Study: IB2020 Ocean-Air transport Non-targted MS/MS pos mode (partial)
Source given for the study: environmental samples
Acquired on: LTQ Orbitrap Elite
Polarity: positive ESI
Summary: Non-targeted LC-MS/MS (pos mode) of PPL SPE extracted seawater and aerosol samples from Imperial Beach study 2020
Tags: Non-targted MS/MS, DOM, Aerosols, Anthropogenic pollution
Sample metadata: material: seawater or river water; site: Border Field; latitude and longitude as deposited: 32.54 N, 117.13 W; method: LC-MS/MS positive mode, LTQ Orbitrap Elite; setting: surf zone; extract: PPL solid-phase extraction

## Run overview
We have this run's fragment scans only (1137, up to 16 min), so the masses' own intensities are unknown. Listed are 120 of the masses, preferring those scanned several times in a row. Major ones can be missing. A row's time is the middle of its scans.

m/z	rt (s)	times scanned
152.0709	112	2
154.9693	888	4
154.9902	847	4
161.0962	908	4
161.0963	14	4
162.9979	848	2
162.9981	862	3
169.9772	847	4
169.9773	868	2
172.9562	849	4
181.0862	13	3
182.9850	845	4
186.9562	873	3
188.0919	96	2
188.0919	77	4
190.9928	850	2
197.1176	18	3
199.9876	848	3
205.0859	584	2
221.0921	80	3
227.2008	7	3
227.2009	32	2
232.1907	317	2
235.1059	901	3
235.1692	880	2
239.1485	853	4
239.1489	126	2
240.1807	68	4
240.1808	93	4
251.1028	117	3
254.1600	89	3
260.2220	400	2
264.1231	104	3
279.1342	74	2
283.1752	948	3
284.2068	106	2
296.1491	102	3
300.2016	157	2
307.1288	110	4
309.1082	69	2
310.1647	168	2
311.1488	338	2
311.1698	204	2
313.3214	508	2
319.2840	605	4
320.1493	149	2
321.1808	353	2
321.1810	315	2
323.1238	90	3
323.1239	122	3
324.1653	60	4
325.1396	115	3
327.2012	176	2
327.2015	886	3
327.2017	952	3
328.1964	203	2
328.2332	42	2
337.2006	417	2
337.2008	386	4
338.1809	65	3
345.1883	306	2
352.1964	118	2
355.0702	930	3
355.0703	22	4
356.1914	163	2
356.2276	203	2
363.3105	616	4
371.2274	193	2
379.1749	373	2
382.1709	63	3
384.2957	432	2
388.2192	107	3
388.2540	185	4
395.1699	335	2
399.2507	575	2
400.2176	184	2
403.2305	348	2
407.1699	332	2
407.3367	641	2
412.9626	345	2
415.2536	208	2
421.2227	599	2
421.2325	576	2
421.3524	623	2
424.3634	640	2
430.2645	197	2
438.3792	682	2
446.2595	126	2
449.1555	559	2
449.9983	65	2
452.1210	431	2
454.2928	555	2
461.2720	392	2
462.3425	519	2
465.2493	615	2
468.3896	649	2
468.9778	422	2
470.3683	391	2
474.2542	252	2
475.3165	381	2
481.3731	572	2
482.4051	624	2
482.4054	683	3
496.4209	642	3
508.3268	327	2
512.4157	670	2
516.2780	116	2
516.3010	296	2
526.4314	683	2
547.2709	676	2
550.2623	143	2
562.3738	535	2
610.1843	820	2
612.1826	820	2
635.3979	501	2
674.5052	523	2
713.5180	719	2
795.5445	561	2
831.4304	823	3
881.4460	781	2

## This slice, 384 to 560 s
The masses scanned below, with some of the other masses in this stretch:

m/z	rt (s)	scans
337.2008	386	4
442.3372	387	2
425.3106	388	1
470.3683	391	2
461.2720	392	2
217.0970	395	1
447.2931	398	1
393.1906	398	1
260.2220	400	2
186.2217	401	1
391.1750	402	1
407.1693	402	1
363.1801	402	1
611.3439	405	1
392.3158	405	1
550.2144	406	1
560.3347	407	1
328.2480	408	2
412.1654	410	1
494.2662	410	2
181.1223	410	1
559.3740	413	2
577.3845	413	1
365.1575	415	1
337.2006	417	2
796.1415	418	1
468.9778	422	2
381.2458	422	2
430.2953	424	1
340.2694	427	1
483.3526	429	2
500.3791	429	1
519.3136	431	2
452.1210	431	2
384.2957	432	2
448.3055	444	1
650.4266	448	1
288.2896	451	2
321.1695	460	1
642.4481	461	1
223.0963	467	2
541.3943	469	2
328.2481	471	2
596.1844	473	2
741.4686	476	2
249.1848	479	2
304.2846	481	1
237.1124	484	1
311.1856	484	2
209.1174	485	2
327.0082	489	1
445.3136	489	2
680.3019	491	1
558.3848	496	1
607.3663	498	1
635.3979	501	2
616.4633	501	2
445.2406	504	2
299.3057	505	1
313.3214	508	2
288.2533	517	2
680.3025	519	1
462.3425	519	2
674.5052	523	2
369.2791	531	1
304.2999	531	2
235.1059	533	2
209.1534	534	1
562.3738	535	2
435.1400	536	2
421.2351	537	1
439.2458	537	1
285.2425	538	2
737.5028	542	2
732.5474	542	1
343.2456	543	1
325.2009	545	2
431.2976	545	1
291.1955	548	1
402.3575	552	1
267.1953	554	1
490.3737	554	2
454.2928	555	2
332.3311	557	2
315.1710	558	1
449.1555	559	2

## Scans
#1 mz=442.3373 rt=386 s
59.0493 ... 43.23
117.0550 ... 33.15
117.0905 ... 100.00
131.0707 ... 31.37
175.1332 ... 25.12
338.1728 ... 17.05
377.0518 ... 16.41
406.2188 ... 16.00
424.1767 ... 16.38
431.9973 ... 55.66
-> [M+NH4]+ of C21H44O8; best candidate, uncertain: PPG (7), CC(O)COC(C)COC(C)COC(C)COC(C)COC(C)COC(C)CO.

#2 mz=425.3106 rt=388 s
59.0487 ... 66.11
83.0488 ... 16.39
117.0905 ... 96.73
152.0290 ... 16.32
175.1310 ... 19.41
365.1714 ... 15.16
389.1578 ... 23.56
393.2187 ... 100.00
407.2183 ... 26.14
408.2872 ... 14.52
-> Best ion formula, uncertain: C21H45O8+.

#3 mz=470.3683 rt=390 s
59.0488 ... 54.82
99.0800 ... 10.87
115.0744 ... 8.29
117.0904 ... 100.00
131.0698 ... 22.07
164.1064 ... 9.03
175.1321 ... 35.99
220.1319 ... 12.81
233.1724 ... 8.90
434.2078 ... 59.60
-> Likely formula C23H48O8 ([M+NH4]+, ion C23H52NO8+). This scan alone may not settle the call.
Candidates for C23H48O8 [M+NH4]+, with the chance of each:
0.21 CCOC(C)COC(C)COC(C)COC(C)COC(C)COC(C)COC(C)CO
0.20 CCOCC(C)OCC(C)OCC(C)OCC(C)OCC(C)OCC(C)OCC(C)O
0.59 something else
Peak formulas, by exact mass:
220.1319: C13H18NO2+
175.1321: C9H19O3+
164.1064: C10H14NO+
131.0698: C6H11O3+
117.0904: C6H13O2+
115.0744: C6H11O2+
99.0800: C6H11O+
59.0488: C3H7O+

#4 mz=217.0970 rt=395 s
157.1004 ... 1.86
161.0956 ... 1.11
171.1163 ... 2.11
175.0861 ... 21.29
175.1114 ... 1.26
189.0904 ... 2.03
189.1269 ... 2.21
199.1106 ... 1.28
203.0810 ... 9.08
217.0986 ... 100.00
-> Losses from the precursor: C2H2O to 175.0861. Ranked ion formulas (unconfirmed): C12H13N2O2+ 0.73. The first would be C12H12N2O2 as [M+H]+. Assuming C12H13N2O2+: fragment formulas: 203.0810 C11H11N2O2+, 175.0861 C10H11N2O+, 161.0956 C11H13O+. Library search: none.

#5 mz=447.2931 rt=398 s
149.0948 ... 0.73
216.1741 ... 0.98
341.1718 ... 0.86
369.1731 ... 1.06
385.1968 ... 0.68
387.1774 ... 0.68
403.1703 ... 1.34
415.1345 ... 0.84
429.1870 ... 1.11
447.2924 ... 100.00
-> Ion formula C21H44NaO8+; adduct and structure open. This ion alone may not settle the call.

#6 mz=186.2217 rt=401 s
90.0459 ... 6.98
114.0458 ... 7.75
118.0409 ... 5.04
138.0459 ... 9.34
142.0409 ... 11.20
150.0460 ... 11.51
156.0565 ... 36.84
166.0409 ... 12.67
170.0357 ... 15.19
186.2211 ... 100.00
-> No formula scored well. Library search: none.

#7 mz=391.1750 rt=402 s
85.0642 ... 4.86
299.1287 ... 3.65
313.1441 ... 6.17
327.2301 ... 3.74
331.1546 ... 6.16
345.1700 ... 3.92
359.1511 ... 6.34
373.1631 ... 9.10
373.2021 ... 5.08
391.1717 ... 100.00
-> Likely formula C21H26O7 ([M+H]+, ion C21H27O7+).
Peak formulas, by exact mass:
391.1717: precursor
373.1631: C21H25O6+ loss of H2O
85.0642: C5H9O+

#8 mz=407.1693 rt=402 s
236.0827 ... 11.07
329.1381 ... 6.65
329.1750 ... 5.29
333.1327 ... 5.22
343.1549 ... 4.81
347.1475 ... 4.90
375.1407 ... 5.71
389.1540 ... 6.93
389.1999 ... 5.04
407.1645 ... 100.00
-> Likely calcium adduct ion: CaC16H30N3O5Na+.

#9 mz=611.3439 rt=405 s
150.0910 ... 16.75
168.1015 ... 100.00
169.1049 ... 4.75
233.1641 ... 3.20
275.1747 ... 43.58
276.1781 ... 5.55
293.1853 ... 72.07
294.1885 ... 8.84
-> Ion formula C33H47N4O7+; adduct and structure open. Class: Tetrapyrroles and derivatives. This scan alone may not settle the call.
Peak formulas, by exact mass:
293.1853: C16H25N2O3+
275.1747: C16H23N2O2+
168.1015: C9H14NO2+
150.0910: C9H12NO+

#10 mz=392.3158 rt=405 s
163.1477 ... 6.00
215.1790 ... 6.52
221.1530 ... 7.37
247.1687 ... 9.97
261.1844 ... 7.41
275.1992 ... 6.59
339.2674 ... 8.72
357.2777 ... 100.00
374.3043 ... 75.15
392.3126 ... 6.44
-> Tentatively CC(CCC(=O)O)C1CCC2C3C(O)CC4CC(N)CCC4(C)C3CCC12C or a related isomer (C24H41NO3, [M+H]+). Class: Steroids and steroid derivatives.
Candidates for C24H41NO3 [M+H]+, with the chance of each:
0.11 CC(CCC(=O)O)C1CCC2C3C(O)CC4CC(N)CCC4(C)C3CCC12C
0.08 CC(CCC(=O)O)C1CCC2C3CCC4CC(N)CCC4(C)C3CC(O)C12C
0.81 something else
Peak formulas, by exact mass:
392.3126: precursor
374.3043: C24H40NO2+ loss of H2O
357.2777: C24H37O2+ loss of H2O + NH3
339.2674: C24H35O+ loss of 2 H2O + NH3
275.1992: C18H27O2+
261.1844: C17H25O2+
247.1687: C16H23O2+
221.1530: C14H21O2+
215.1790: C16H23+
163.1477: C12H19+

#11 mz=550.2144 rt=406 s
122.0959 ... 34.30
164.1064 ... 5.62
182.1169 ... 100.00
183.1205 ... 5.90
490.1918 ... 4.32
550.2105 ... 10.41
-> Small ions: 164.1064 C10H14NO+, 122.0959 C8H12N+. No formula scored well. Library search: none.

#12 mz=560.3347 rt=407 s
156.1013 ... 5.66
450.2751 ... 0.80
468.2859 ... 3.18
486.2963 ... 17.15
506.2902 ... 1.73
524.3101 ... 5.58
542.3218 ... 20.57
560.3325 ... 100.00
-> Losses from the precursor: H2O to 542.3218. Ranked ion formulas (unconfirmed): C28H51NO8P+ 0.78; C33H47NNaO5+ 0.20. The first would be C28H50NO8P as [M+H]+. Assuming C28H51NO8P+: fragment formulas: 542.3218 C28H49NO7P+, 524.3101 C28H47NO6P+, 486.2963 C25H45NO6P+, 468.2859 C25H43NO5P+, 156.1013 C8H14NO2+. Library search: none.

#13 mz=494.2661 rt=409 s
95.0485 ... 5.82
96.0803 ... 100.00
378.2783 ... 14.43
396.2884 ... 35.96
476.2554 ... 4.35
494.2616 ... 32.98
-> Losses from the precursor: H3PO4 to 396.2884. Small ions: 96.0803 C6H10N+, 95.0485 C6H7O+. No formula scored well. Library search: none.

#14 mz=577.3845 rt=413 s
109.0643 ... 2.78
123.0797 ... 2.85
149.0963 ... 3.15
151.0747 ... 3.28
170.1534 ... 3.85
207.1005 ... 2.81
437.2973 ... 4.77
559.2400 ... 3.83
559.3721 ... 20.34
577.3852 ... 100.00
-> Best ion formula, uncertain: C32H53N2O7+. This scan alone may not settle the call.
Peak formulas, by exact mass:
577.3852: precursor
559.3721: C32H51N2O6+ loss of H2O
207.1005: C12H15O3+
170.1534: C10H20NO+
151.0747: C9H11O2+
149.0963: C10H13O+
123.0797: C8H11O+
109.0643: C7H9O+

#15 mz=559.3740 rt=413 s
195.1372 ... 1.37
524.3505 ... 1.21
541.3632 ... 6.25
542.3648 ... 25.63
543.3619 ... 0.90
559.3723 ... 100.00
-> Best ion formula, uncertain: C32H51N2O6+. This scan alone may not settle the call.

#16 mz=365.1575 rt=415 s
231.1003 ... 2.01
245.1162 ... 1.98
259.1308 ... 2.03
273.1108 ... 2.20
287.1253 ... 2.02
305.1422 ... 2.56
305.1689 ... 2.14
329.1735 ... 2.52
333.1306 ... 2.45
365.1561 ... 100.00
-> Likely calcium adduct ion: CaC17H29N2O2S+.

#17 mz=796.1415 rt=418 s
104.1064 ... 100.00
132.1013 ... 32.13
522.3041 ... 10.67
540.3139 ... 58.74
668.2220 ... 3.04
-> Small ions: 132.1013 C6H14NO2+, 104.1064 C5H14NO+. Commonly read as 104.1064 (choline), though other structures fit. No formula scored well. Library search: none.

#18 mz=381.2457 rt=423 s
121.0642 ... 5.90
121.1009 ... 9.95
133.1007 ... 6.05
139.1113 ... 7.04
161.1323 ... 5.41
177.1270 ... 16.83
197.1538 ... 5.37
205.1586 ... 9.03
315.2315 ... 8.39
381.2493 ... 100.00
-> Small ions: 161.1323 C12H17+, 139.1113 C9H15O+, 133.1007 C10H13+, 121.1009 C9H13+, 121.0642 C8H9O+. No formula scored well. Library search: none.

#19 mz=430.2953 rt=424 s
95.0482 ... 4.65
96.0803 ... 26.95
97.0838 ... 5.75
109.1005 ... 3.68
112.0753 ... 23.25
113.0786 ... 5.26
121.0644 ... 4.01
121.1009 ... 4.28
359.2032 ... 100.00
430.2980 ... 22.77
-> Ion formula C26H40NO4+; adduct and structure open. This scan alone may not settle the call. Much of the strong signal is not assigned to this ion.

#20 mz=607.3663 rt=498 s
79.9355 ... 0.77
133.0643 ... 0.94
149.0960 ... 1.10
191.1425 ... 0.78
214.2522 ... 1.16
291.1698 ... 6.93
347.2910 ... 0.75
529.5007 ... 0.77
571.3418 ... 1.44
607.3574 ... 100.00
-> Small ions: 149.0960 C10H13O+. No formula scored well. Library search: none.

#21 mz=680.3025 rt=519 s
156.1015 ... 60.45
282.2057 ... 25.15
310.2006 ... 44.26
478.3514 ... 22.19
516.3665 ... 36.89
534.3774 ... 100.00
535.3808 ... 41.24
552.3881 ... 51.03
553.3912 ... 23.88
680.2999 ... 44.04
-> Small ions: 156.1015 C8H14NO2+. No formula scored well. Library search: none.

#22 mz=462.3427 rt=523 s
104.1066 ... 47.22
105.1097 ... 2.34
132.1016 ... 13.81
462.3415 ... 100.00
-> Tentatively LDGCC 14:0, CCCCCCCCCCCCCC(=O)OCC(O)COC(OCC[N+](C)(C)C)C(=O)[O-] or a related isomer (C24H47NO7, [M+H]+).
Peak formulas, by exact mass:
462.3415: precursor
132.1016: C6H14NO2+
104.1066: C5H14NO+

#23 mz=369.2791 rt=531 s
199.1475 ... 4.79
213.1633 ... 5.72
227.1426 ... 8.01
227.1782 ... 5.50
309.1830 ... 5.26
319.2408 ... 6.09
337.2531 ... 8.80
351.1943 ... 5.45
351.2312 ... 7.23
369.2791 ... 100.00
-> Likely formula C25H40O4 ([M+H-2H2O]+, ion C25H37O2+).
Peak formulas, by exact mass:
369.2791: precursor
319.2408: C24H31+
227.1782: C17H23+
227.1426: C16H19O+
213.1633: C16H21+
199.1475: C15H19+

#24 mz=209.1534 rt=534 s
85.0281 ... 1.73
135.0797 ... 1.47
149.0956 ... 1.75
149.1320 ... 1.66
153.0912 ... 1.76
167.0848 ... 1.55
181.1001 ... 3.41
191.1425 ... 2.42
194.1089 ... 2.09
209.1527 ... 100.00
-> Likely formula C13H20O2 ([M+H]+, ion C13H21O2+).
Peak formulas, by exact mass:
209.1527: precursor
191.1425: C13H19O+ loss of H2O
153.0912: C9H13O2+ loss of C4H8
149.1320: C11H17+ loss of C2H4O2
149.0956: C10H13O+ loss of C3H8O
135.0797: C9H11O+ loss of C4H10O
85.0281: C4H5O2+

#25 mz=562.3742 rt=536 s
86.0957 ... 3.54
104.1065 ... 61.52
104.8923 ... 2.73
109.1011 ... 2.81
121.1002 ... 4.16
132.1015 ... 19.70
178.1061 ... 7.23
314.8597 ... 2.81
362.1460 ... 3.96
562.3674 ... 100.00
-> Small ions: 132.1015 C6H14NO2+, 104.1065 C5H14NO+, 86.0957 C5H12N+. Commonly read as 104.1065 (choline), though other structures fit. No formula scored well. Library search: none.

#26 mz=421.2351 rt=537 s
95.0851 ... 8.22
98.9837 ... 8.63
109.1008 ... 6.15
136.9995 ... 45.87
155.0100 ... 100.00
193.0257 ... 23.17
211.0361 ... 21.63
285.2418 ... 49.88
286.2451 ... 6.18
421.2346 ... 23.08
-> Probably LPG 14:0, C20H41O9P, as [M+H-2H2O]+.
Peak formulas, by exact mass:
421.2346: precursor
285.2418: C17H33O3+
211.0361: C6H12O6P+
193.0257: C6H10O5P+
155.0100: C3H8O5P+
136.9995: C3H6O4P+
109.1008: C8H13+
98.9837: H4O4P+
95.0851: C7H11+

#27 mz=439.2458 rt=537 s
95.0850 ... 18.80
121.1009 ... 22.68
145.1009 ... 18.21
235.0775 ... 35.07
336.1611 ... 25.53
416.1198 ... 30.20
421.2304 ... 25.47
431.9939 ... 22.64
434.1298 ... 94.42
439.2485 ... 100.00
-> Small ions: 145.1009 C11H13+, 121.1009 C9H13+, 95.0850 C7H11+. No formula scored well. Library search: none.

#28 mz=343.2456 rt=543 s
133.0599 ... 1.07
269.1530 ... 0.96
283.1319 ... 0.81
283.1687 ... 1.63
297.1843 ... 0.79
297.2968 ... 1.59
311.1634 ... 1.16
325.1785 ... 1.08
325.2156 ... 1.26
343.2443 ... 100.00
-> Ion formula C17H36NaO5+; adduct and structure open. This ion alone may not settle the call.

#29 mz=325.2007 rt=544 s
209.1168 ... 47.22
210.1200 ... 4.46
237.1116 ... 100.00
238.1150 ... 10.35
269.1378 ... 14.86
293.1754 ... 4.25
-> Likely formula C18H28O5 ([M+H]+, ion C18H29O5+).
Peak formulas, by exact mass:
269.1378: C14H21O5+ loss of C4H8
237.1116: C13H17O4+ loss of C5H12O
209.1168: C12H17O3+

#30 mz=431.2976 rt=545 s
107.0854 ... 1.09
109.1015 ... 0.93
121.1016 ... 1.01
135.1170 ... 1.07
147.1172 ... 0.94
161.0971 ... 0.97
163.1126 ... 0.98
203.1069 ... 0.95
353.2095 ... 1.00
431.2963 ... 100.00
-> Ion formula C21H44NaO7+; adduct and structure open. This ion alone may not settle the call.

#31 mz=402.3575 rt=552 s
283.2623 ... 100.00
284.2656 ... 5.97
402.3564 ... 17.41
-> Likely 2-hexadecanoyloxyethyl-bis(2-hydroxyethyl)-methylazanium, CCCCCCCCCCCCCCCC(=O)OCC[N+](C)(CCO)CCO or a close isomer (C23H48NO4, [M]+).
Peak formulas, by exact mass:
402.3564: precursor
283.2623: C18H35O2+

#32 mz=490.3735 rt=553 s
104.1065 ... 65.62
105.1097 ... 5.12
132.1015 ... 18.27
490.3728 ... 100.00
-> Likely LDGCC 16:0, CCCCCCCCCCCCCCCC(=O)OCC(O)COC(OCC[N+](C)(C)C)C(=O)[O-] or a close isomer (C26H51NO7, [M+H]+).
Peak formulas, by exact mass:
490.3728: precursor
132.1015: C6H14NO2+
104.1065: C5H14NO+

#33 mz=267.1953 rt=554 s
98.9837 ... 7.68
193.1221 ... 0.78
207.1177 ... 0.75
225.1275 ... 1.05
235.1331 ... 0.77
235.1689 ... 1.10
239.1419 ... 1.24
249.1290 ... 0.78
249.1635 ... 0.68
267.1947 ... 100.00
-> Ion formula C16H27O3+; adduct and structure open. This scan alone may not settle the call.

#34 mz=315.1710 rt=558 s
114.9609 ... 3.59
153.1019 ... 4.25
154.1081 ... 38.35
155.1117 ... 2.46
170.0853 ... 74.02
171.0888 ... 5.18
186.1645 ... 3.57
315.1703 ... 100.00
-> Small ions: 154.1081 C6H12N5+, 153.1019 C8H13N2O+. No formula scored well. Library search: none.

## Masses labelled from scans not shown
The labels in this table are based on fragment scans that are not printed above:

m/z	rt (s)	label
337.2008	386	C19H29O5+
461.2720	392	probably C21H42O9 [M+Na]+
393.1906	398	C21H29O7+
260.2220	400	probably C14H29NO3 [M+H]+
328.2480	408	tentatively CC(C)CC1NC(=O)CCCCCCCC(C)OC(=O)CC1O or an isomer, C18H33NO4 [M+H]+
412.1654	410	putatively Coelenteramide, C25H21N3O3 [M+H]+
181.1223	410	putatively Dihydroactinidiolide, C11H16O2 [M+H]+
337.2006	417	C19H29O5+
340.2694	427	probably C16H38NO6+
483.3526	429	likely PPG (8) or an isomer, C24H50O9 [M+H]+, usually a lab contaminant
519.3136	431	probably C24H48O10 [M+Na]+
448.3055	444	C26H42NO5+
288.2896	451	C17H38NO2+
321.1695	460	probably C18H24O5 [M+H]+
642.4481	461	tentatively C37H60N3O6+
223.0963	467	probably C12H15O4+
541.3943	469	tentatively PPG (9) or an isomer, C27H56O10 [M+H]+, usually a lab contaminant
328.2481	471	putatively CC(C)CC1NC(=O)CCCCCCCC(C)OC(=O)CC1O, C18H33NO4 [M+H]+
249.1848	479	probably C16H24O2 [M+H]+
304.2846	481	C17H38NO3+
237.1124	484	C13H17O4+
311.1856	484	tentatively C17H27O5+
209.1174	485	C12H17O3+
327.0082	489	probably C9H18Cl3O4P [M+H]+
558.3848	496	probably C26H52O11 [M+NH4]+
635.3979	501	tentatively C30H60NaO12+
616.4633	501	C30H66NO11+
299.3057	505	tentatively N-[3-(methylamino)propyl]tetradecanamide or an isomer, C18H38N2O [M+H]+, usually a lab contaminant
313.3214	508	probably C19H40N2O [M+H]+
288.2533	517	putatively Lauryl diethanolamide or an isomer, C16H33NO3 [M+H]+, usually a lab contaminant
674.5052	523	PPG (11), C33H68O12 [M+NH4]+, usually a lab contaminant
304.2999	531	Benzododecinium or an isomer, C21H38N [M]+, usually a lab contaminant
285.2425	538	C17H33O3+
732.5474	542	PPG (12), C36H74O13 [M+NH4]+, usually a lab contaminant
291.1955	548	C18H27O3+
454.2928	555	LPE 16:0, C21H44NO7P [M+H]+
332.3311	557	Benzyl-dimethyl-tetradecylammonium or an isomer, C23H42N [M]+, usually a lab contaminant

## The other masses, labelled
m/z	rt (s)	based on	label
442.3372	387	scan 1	tentatively PPG (7), C21H44O8 [M+NH4]+, usually a lab contaminant
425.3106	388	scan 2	tentatively C21H45O8+
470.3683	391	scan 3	probably C23H48O8 [M+NH4]+
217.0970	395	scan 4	unknown
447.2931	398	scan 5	probably C21H44NaO8+
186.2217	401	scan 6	unknown
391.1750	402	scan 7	probably C21H26O7 [M+H]+
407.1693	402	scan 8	probably a calcium adduct ion
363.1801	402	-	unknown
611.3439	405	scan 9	probably C33H47N4O7+
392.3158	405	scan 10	tentatively CC(CCC(=O)O)C1CCC2C3C(O)CC4CC(N)CCC4(C)C3CCC12C or an isomer, C24H41NO3 [M+H]+
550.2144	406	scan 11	unknown
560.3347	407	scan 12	unknown
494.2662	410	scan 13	unknown
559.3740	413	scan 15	tentatively C32H51N2O6+
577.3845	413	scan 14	tentatively C32H53N2O7+
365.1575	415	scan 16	probably a calcium adduct ion
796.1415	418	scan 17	unknown
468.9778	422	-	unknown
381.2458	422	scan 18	unknown
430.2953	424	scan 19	probably C26H40NO4+ (the spectrum may be mixed)
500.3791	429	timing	probably [M+NH4]+ of the molecule that gives 483.3526 (likely PPG (8) or an isomer), usually a lab contaminant
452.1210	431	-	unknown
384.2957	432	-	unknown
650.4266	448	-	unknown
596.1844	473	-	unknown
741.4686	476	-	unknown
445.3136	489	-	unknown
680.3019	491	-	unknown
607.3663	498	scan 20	unknown
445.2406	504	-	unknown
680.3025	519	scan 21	unknown
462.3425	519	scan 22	tentatively LDGCC 14:0 or an isomer, C24H47NO7 [M+H]+
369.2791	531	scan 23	probably C25H40O4 [M+H-2H2O]+
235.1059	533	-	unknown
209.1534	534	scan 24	probably C13H20O2 [M+H]+
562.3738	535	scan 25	unknown
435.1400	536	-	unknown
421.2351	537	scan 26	likely LPG 14:0, C20H41O9P [M+H-2H2O]+
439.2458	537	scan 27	unknown
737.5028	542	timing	probably [M+Na]+ of the molecule that gives 732.5474 (PPG (12)), usually a lab contaminant
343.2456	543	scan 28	probably C17H36NaO5+
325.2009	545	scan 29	probably C18H28O5 [M+H]+
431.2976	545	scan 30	probably C21H44NaO7+
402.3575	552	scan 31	likely 2-hexadecanoyloxyethyl-bis(2-hydroxyethyl)-methylazanium or an isomer, C23H48NO4 [M]+, usually a lab contaminant
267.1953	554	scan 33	probably C16H27O3+
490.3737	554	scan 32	likely LDGCC 16:0 or an isomer, C26H51NO7 [M+H]+
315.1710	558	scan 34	unknown
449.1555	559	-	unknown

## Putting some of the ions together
- At 429 s, 2 masses probably come from one molecule, likely PPG (8) or an isomer (C24H50O9), usually a lab contaminant: 483.3526 [M+H]+ and 500.3791 [M+NH4]+.
- At 542 s, 2 masses probably come from one molecule, PPG (12) (C36H74O13), usually a lab contaminant: 732.5474 [M+NH4]+ and 737.5028 [M+Na]+.